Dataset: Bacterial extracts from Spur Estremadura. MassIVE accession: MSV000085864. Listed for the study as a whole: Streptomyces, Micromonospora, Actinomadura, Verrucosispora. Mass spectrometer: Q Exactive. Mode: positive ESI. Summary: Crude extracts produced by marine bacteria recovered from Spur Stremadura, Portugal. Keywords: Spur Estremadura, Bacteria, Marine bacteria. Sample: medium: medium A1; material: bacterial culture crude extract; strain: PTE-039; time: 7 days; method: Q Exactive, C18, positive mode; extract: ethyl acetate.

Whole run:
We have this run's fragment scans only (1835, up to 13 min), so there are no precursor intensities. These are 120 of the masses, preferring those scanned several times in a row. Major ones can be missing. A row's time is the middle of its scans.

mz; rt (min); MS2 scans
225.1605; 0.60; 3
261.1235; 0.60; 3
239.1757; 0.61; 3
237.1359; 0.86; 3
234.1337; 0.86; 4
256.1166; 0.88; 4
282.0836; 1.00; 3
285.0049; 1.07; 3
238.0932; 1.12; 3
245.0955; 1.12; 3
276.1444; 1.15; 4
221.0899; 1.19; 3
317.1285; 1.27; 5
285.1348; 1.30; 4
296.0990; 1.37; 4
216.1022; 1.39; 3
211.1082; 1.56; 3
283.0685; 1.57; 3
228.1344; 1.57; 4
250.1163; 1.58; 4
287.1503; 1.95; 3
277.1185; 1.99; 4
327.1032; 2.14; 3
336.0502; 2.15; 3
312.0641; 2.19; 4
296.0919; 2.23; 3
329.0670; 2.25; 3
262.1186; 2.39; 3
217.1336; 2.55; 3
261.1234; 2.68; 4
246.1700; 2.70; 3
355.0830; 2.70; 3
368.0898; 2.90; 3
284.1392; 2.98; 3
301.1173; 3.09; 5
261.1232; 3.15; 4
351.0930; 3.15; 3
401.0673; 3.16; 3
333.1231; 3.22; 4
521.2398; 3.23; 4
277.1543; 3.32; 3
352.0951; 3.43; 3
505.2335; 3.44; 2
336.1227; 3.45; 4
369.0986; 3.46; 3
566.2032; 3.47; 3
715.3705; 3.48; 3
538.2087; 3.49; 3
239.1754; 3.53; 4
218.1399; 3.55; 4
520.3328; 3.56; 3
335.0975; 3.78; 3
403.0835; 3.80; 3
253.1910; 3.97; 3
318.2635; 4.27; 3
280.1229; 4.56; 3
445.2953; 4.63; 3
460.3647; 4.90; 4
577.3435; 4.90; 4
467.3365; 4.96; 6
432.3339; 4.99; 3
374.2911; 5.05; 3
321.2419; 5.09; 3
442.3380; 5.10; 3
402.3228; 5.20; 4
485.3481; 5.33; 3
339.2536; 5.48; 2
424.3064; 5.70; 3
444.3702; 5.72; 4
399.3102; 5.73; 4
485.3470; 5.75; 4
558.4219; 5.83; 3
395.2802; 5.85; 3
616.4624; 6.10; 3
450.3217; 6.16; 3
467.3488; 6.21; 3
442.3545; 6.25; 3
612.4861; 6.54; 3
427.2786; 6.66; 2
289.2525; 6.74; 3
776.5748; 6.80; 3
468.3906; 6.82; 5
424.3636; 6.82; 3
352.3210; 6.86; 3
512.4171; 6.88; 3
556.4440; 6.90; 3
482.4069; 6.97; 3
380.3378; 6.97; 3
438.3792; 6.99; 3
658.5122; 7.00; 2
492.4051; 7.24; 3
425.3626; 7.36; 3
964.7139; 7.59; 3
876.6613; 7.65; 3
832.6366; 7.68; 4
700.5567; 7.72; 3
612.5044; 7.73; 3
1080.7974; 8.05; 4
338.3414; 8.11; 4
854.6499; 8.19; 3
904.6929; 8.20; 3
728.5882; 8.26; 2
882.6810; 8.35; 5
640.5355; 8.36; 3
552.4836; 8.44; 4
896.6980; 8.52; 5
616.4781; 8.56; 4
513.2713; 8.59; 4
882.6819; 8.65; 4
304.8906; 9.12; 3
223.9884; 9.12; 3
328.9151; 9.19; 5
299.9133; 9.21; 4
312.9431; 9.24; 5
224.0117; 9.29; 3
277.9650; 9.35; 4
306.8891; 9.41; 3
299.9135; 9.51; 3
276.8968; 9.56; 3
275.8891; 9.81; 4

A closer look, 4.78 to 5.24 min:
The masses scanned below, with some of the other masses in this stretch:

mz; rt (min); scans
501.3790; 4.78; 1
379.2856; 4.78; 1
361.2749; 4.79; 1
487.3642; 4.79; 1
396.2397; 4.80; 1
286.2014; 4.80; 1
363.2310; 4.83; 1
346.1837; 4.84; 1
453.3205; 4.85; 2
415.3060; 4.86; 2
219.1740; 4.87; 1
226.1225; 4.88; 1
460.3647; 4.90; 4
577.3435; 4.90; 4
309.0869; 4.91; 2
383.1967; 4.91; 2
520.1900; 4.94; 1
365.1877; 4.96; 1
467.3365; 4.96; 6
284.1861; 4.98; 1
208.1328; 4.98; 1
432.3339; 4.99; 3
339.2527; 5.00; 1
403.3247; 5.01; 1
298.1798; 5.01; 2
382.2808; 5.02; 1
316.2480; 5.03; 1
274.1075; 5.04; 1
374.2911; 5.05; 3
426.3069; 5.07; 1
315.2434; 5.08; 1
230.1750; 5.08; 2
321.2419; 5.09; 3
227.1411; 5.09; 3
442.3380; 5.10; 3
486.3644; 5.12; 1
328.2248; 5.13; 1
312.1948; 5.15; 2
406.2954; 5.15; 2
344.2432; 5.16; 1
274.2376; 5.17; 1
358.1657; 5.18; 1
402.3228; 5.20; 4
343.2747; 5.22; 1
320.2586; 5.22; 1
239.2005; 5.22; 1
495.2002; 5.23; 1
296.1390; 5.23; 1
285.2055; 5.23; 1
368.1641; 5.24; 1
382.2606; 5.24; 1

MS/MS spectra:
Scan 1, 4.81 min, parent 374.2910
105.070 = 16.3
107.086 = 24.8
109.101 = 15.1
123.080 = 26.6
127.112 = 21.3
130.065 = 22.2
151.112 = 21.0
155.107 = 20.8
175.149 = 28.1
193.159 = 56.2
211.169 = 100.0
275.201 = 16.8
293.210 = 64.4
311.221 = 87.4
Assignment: Formula candidates: C20H40NO5+, score 0.70. Under C20H40NO5+: fragments: 311.221 C18H31O4+, 293.210 C18H29O3+, 275.201 C18H27O2+, 211.169 C13H23O2+, 193.159 C13H21O+, 175.149 C13H19+, 155.107 C9H15O2+, 151.112 C10H15O+, 127.112 C8H15O+, 123.080 C8H11O+, 109.101 C8H13+, 107.086 C8H11+, 105.070 C8H9+.

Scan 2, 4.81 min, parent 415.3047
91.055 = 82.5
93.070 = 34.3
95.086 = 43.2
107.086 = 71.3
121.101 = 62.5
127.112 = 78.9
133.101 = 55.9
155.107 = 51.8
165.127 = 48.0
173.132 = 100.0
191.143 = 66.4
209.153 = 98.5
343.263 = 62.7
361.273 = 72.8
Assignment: Ion formula probably C23H43O6+.
Peak assignments:
  91.055 C7H7+
  93.070 C7H9+
  95.086 C7H11+
  107.086 C8H11+
  121.101 C9H13+
  127.112 C8H15O+
  133.101 C10H13+
  155.107 C9H15O2+
  165.127 C11H17O+
  173.132 C13H17+
  191.143 C13H19O+
  209.153 C13H21O2+
  343.263 C23H35O2+
  361.273 C23H37O3+ (loss of 3 H2O)

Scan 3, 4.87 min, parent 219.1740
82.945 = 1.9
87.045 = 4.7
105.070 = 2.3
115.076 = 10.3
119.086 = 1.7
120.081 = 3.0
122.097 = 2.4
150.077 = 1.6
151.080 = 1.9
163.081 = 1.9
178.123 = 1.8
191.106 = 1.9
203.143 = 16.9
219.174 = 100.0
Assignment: Low-mass fragments fit 119.086 C9H11+, 105.070 C8H9+.

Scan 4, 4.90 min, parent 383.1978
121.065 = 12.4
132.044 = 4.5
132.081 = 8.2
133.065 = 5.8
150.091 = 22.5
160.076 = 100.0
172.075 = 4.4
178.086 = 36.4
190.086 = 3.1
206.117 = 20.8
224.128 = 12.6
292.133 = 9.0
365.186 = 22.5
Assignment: Likely formula C22H26N2O4 ([M+H]+, ion C22H27N2O4+).
Peak assignments:
  121.065 C8H9O+
  132.044 C8H6NO+
  132.081 C9H10N+
  133.065 C9H9O+
  150.091 C9H12NO+
  160.076 C10H10NO+
  172.075 C11H10NO+
  178.086 C10H12NO2+
  206.117 C12H16NO2+ (loss of C10H11NO2)
  224.128 C12H18NO3+ (loss of C10H9NO)
  292.133 C19H18NO2+ (loss of C3H9NO2)
  365.186 C22H25N2O3+ (loss of H2O)

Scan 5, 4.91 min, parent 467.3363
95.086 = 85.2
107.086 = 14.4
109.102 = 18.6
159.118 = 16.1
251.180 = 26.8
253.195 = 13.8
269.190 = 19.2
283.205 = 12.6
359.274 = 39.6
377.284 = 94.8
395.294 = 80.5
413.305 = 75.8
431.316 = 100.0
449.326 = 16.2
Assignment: The ion is C27H47O6+. Likely class: Steroids and steroid derivatives.
Peak assignments:
  95.086 C7H11+
  107.086 C8H11+
  109.102 C8H13+
  159.118 C12H15+
  251.180 C19H23+
  253.195 C19H25+
  377.284 C27H37O+
  395.294 C27H39O2+
  413.305 C27H41O3+ (loss of 3 H2O)
  431.316 C27H43O4+ (loss of 2 H2O)
  449.326 C27H45O5+ (loss of H2O)

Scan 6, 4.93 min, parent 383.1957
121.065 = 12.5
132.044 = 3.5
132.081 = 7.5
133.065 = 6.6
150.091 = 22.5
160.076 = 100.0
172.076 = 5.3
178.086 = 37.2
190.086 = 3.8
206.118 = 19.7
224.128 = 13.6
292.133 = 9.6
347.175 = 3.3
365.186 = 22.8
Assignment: Likely formula C22H26N2O4 ([M+H]+, ion C22H27N2O4+).
Peak assignments:
  121.065 C8H9O+
  132.081 C9H10N+
  133.065 C9H9O+
  150.091 C9H12NO+
  160.076 C10H10NO+
  172.076 C11H10NO+
  178.086 C10H12NO2+
  206.118 C12H16NO2+ (loss of C10H11NO2)
  224.128 C12H18NO3+ (loss of C10H9NO)
  292.133 C19H18NO2+ (loss of C3H9NO2)
  365.186 C22H25N2O3+ (loss of H2O)

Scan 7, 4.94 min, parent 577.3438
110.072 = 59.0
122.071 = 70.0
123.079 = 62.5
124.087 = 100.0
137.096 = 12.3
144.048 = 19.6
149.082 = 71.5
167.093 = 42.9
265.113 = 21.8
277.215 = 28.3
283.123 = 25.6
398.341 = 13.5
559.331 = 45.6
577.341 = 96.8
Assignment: Low-mass fragments fit 167.093 C7H11N4O+, 149.082 C7H9N4+, 137.096 C9H13O+, 124.087 C6H10N3+, 122.071 C6H8N3+.

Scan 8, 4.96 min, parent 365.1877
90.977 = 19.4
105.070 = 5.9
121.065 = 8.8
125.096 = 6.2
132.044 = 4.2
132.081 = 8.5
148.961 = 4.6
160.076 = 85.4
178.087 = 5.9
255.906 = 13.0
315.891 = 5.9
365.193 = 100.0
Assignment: Low-mass fragments fit 132.081 C9H10N+, 125.096 C8H13O+, 121.065 C8H9O+, 105.070 C8H9+.

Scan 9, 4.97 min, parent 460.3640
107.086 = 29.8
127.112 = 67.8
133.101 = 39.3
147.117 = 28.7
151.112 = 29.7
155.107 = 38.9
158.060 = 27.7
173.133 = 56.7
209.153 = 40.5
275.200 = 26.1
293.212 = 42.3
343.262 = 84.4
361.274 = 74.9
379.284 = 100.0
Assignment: Formula candidates: C25H50NO6+, score 0.63. Under C25H50NO6+: peaks explained: 379.284 C23H39O4+, 361.274 C23H37O3+, 343.262 C23H35O2+, 209.153 C13H21O2+, 173.133 C13H17+, 158.060 C10H8NO+, 155.107 C9H15O2+, 151.112 C10H15O+, 147.117 C11H15+, 133.101 C10H13+, 127.112 C8H15O+, 107.086 C8H11+.

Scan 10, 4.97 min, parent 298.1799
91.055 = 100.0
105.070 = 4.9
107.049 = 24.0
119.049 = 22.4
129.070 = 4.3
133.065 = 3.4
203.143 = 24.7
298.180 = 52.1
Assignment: The ion is C19H24NO2+.
Peak assignments:
  91.055 C7H7+
  105.070 C8H9+ (loss of C11H15NO2)
  107.049 C7H7O+ (loss of C12H17NO)
  119.049 C8H7O+ (loss of C11H17NO)
  129.070 C10H9+ (loss of C9H15NO2)
  203.143 C14H19O+ (loss of C5H5NO)
  298.180 C19H24NO2+ precursor

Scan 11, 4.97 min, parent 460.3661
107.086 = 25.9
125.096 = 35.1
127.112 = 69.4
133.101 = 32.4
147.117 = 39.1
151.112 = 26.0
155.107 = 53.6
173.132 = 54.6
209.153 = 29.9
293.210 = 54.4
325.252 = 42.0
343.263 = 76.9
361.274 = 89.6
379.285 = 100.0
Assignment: Low-mass fragments fit 173.132 C13H17+, 155.107 C9H15O2+, 151.112 C10H15O+, 147.117 C11H15+, 133.101 C10H13+, 127.112 C8H15O+, 125.096 C8H13O+, 107.086 C8H11+.

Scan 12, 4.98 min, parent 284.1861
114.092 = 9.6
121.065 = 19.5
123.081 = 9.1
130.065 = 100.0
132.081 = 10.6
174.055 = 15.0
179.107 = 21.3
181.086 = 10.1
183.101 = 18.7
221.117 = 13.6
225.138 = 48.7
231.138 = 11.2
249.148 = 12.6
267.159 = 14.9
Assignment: Ion formula probably C15H26NO4+.
Peak assignments:
  114.092 C6H12NO+ (loss of C9H14O3)
  121.065 C8H9O+ (loss of C7H17NO3)
  123.081 C8H11O+ (loss of C7H15NO3)
  130.065 C9H8N+
  132.081 C9H10N+
  179.107 C11H15O2+ (loss of C4H11NO2)
  181.086 C10H13O3+ (loss of C5H13NO)
  183.101 C10H15O3+ (loss of C5H11NO)
  221.117 C13H17O3+
  231.138 C15H19O2+ (loss of 2 H2O + NH3)
  249.148 C15H21O3+ (loss of H2O + NH3)
  267.159 C15H23O4+ (loss of NH3)

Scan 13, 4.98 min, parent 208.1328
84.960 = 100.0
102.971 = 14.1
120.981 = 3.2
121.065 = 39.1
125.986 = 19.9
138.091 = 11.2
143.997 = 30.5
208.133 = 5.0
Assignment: The ion is C12H18NO2+. Much of the strong signal is not assigned to this ion.

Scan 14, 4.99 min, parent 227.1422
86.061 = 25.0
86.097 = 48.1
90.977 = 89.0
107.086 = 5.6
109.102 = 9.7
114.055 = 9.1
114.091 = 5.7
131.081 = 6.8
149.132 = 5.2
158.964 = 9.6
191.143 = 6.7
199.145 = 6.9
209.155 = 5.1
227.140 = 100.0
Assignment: Low-mass fragments fit 149.132 C11H17+, 109.102 C8H13+, 107.086 C8H11+.

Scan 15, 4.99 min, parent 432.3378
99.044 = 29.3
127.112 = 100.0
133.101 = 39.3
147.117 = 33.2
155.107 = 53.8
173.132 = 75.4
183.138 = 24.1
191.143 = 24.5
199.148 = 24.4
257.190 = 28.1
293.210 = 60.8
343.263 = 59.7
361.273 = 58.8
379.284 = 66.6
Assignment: Low-mass fragments fit 173.132 C13H17+, 155.107 C9H15O2+, 147.117 C11H15+, 133.101 C10H13+, 127.112 C8H15O+, 99.044 C5H7O2+.

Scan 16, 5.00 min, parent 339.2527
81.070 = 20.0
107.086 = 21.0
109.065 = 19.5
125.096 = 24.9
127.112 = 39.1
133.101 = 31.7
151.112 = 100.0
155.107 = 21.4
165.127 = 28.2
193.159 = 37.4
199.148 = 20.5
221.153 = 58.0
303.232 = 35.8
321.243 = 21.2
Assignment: The ion is C20H35O4+.
Peak assignments:
  81.070 C6H9+
  107.086 C8H11+
  109.065 C7H9O+
  125.096 C8H13O+
  127.112 C8H15O+
  133.101 C10H13+
  151.112 C10H15O+ (loss of C10H20O3)
  155.107 C9H15O2+ (loss of C11H20O2)
  165.127 C11H17O+ (loss of C9H18O3)
  193.159 C13H21O+ (loss of C7H14O3)
  221.153 C14H21O2+ (loss of C6H14O2)
  303.232 C20H31O2+ (loss of 2 H2O)
  321.243 C20H33O3+ (loss of H2O)

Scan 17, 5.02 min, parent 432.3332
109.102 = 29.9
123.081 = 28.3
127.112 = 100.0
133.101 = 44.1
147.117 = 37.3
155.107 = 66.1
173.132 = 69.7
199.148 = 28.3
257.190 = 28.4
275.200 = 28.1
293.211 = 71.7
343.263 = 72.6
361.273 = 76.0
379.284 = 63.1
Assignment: Formula candidates: C23H46NO6+, score 0.12. Low-mass fragments fit 173.132 C13H17+, 155.107 C9H15O2+, 147.117 C11H15+, 133.101 C10H13+, 127.112 C8H15O+, 123.081 C8H11O+, 109.102 C8H13+.

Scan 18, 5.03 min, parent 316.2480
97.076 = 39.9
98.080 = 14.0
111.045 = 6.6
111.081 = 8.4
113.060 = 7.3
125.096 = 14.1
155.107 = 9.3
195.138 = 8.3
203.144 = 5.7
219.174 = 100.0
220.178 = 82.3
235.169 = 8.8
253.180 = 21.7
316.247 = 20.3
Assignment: Ion formula probably C17H34NO4+.

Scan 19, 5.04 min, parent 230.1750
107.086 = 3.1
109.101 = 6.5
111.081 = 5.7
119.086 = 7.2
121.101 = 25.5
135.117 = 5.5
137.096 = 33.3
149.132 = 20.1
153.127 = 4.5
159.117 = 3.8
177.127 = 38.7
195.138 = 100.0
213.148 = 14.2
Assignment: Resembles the [M+NH4]+ spectrum of 2-((1S)-1-Hydroxypentyl)-4-methoxy-2,3-dihydropyran-6-one (CCCCC(O)C1CC(OC)=CC(=O)O1, m/z 232.1543); the precursor differs by +CH2 -O. 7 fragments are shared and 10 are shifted. That gives C12H20O3 ([M+NH4]+). The formula is firmer than the structure.
Peak assignments:
  107.086 C8H11+
  109.101 C8H13+ (loss of C4H11NO3)
  111.081 C7H11O+ (loss of C5H13NO2)
  119.086 C9H11+
  121.101 C9H13+
  135.117 C10H15+
  137.096 C9H13O+
  149.132 C11H17+
  153.127 C10H17O+ (loss of C2H7NO2)
  177.127 C12H17O+ (loss of 2 H2O + NH3)
  195.138 C12H19O2+ (loss of H2O + NH3)
  213.148 C12H21O3+ (loss of NH3)

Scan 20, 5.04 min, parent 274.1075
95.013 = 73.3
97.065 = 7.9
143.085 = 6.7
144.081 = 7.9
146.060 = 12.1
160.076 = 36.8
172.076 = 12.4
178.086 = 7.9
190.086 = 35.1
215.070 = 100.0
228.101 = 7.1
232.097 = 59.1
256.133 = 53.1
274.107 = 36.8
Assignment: Likely formula C15H15NO4 ([M+H]+, ion C15H16NO4+).
Peak assignments:
  95.013 C5H3O2+ (loss of C10H13NO2)
  97.065 C6H9O+ (loss of C9H7NO3)
  143.085 C11H11+ (loss of C4H5NO4)
  144.081 C10H10N+ (loss of C5H6O4)
  146.060 C9H8NO+ (loss of C6H8O3)
  160.076 C10H10NO+ (loss of C5H6O3)
  172.076 C11H10NO+ (loss of C4H6O3)
  178.086 C10H12NO2+ (loss of C5H4O2)
  190.086 C11H12NO2+ (loss of C4H4O2)
  215.070 C13H11O3+ (loss of C2H5NO)
  228.101 C14H14NO2+ (loss of CH2O2)
  232.097 C13H14NO3+ (loss of C2H2O)
  274.107 C15H16NO4+ precursor

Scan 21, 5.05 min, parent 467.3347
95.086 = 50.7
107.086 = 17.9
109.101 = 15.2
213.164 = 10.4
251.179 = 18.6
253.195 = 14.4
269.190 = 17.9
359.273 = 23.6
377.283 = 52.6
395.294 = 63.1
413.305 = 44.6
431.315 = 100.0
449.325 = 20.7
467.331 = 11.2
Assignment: Likely formula C27H46O6 ([M+H]+, ion C27H47O6+). Likely class: Steroids and steroid derivatives.
Peak assignments:
  95.086 C7H11+
  107.086 C8H11+
  109.101 C8H13+
  213.164 C16H21+
  251.179 C19H23+
  253.195 C19H25+
  377.283 C27H37O+
  395.294 C27H39O2+
  413.305 C27H41O3+ (loss of 3 H2O)
  431.315 C27H43O4+ (loss of 2 H2O)
  449.325 C27H45O5+ (loss of H2O)

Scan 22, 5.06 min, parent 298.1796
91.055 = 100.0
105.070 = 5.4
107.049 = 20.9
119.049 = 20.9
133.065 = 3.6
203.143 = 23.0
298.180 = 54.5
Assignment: The ion is C19H24NO2+.
Peak assignments:
  91.055 C7H7+
  105.070 C8H9+ (loss of C11H15NO2)
  107.049 C7H7O+ (loss of C12H17NO)
  119.049 C8H7O+ (loss of C11H17NO)
  203.143 C14H19O+ (loss of C5H5NO)
  298.180 C19H24NO2+ precursor

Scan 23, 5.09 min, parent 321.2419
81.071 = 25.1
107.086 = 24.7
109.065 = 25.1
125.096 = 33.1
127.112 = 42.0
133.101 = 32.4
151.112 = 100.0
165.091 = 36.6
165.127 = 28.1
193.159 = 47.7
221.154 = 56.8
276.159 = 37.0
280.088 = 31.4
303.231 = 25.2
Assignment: The ion is C20H33O3+.
Peak assignments:
  81.071 C6H9+
  107.086 C8H11+
  109.065 C7H9O+
  125.096 C8H13O+ (loss of C12H20O2)
  127.112 C8H15O+ (loss of C12H18O2)
  133.101 C10H13+ (loss of C10H20O3)
  151.112 C10H15O+ (loss of C10H18O2)
  165.091 C10H13O2+ (loss of C10H20O)
  165.127 C11H17O+ (loss of C9H16O2)
  193.159 C13H21O+ (loss of C7H12O2)
  221.154 C14H21O2+ (loss of C6H12O)
  303.231 C20H31O2+ (loss of H2O)

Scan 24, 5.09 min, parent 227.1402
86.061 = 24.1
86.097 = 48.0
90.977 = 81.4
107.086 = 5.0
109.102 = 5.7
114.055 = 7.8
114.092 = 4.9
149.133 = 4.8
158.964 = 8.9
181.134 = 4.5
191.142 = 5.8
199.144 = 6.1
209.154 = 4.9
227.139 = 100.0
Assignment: Likely formula C11H18N2O3 ([M+H]+, ion C11H19N2O3+).

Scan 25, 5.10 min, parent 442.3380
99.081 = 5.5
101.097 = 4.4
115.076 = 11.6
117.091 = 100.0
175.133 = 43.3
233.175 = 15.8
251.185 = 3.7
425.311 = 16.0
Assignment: Likely PPG (7), CC(O)COC(C)COC(C)COC(C)COC(C)COC(C)COC(C)CO (C21H44O8, [M+NH4]+). Likely class: Organooxygen compounds.
Possible structures for C21H44O8 [M+NH4]+ (probability):
  PPG (7), CC(O)COC(C)COC(C)COC(C)COC(C)COC(C)COC(C)CO 76%
  CC(O)COCC(C)OCC(C)OCC(C)OCC(C)OCC(C)OCC(C)O 4%
  something else 20%
Peak assignments:
  99.081 C6H11O+
  101.097 C6H13O+
  115.076 C6H11O2+
  117.091 C6H13O2+
  175.133 C9H19O3+
  233.175 C12H25O4+
  425.311 C21H45O8+ (loss of NH3)

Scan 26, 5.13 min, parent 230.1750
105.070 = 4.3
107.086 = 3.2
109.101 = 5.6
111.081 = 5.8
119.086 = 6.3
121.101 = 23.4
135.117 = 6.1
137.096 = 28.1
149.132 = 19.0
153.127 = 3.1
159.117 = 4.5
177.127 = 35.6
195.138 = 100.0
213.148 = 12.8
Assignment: Likely formula C12H20O3 ([M+NH4]+, ion C12H24NO3+). Likely class: Lactones.
Peak assignments:
  105.070 C8H9+
  109.101 C8H13+ (loss of C4H11NO3)
  111.081 C7H11O+ (loss of C5H13NO2)
  119.086 C9H11+
  121.101 C9H13+
  135.117 C10H15+
  137.096 C9H13O+
  149.132 C11H17+
  159.117 C12H15+
  177.127 C12H17O+ (loss of 2 H2O + NH3)
  195.138 C12H19O2+ (loss of H2O + NH3)
  213.148 C12H21O3+ (loss of NH3)

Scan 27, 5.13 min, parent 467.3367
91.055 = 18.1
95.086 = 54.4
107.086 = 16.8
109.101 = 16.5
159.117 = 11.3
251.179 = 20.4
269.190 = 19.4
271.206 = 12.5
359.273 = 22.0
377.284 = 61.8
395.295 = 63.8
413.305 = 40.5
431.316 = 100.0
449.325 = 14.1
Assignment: The ion is C27H47O6+. Likely class: Steroids and steroid derivatives.
Peak assignments:
  91.055 C7H7+
  95.086 C7H11+
  107.086 C8H11+
  109.101 C8H13+
  159.117 C12H15+
  251.179 C19H23+
  377.284 C27H37O+
  395.295 C27H39O2+
  413.305 C27H41O3+ (loss of 3 H2O)
  431.316 C27H43O4+ (loss of 2 H2O)
  449.325 C27H45O5+ (loss of H2O)

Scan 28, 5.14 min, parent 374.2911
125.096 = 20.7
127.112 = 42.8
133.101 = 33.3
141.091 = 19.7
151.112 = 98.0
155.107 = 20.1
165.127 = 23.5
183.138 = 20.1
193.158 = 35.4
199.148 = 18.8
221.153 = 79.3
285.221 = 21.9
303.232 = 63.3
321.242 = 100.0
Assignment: Likely formula C20H36O5 ([M+NH4]+, ion C20H40NO5+). Likely class: Prenol lipids.
Peak assignments:
  125.096 C8H13O+
  127.112 C8H15O+
  133.101 C10H13+
  141.091 C8H13O2+
  151.112 C10H15O+
  155.107 C9H15O2+
  165.127 C11H17O+
  183.138 C11H19O2+ (loss of C9H21NO3)
  193.158 C13H21O+
  199.148 C15H19+
  285.221 C20H29O+
  303.232 C20H31O2+
  321.242 C20H33O3+ (loss of 2 H2O + NH3)

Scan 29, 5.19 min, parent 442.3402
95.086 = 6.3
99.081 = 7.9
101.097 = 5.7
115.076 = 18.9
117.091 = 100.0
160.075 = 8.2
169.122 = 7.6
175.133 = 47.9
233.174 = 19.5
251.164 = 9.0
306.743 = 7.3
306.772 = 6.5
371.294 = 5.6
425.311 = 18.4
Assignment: Low-mass fragments fit 169.122 C10H17O2+, 117.091 C6H13O2+, 115.076 C6H11O2+, 99.081 C6H11O+, 95.086 C7H11+.

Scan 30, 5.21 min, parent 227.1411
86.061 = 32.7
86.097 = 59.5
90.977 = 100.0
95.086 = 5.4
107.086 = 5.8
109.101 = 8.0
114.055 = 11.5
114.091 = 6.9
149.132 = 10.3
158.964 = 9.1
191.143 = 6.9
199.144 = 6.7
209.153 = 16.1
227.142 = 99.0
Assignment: Low-mass fragments fit 149.132 C11H17+, 114.091 C6H12NO+, 114.055 C5H8NO2+, 109.101 C8H13+, 107.086 C8H11+, 95.086 C7H11+, 86.097 C5H12N+, 86.061 C4H8NO+. Possible markers: 86.097 (leucine or isoleucine immonium).

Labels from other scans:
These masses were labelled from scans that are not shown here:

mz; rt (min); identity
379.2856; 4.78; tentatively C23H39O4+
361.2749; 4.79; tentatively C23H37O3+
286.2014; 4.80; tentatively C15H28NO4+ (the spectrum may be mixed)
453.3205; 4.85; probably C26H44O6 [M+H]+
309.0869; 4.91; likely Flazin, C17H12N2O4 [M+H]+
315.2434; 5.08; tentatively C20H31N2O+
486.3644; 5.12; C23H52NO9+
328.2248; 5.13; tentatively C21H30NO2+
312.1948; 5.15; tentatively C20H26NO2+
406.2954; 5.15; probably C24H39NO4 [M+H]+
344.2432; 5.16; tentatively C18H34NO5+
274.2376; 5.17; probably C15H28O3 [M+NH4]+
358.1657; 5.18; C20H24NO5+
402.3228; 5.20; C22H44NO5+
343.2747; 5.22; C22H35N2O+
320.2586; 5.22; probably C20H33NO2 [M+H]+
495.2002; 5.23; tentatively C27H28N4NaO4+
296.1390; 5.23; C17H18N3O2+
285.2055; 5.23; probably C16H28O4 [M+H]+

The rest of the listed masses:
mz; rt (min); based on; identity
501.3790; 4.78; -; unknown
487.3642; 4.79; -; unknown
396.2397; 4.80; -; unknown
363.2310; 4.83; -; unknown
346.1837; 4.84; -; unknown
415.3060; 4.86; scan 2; tentatively C23H43O6+
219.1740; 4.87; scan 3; unknown
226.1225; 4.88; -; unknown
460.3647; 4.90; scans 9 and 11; unknown
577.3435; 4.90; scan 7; unknown
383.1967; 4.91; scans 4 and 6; probably C22H26N2O4 [M+H]+
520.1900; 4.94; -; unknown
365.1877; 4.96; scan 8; unknown
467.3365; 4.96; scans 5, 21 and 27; probably C27H46O6 [M+H]+
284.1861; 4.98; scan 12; tentatively C15H26NO4+
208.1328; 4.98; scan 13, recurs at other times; probably C12H18NO2+ (the spectrum may be mixed) (perhaps background, or a peak's tail)
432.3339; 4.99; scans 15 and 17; unknown
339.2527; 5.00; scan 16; C20H35O4+
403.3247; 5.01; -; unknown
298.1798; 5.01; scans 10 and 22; C19H24NO2+
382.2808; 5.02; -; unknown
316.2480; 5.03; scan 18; tentatively C17H34NO4+
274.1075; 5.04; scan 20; probably C15H15NO4 [M+H]+
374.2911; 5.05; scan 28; probably C20H36O5 [M+NH4]+
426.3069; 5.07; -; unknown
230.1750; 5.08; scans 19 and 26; probably C12H20O3 [M+NH4]+
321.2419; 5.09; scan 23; C20H33O3+
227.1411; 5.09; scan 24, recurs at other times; probably C11H18N2O3 [M+H]+ (perhaps background, or a peak's tail)
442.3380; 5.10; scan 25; likely PPG (7), C21H44O8 [M+NH4]+, usually a lab contaminant
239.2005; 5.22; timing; probably [M+H-H2O]+ of the molecule that gives 274.2376 (C15H28O3)
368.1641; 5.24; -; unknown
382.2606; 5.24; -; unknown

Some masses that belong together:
- At 5.17 min, 2 masses probably come from one molecule, C15H28O3: 274.2376 [M+NH4]+ and 239.2005 [M+H-H2O]+.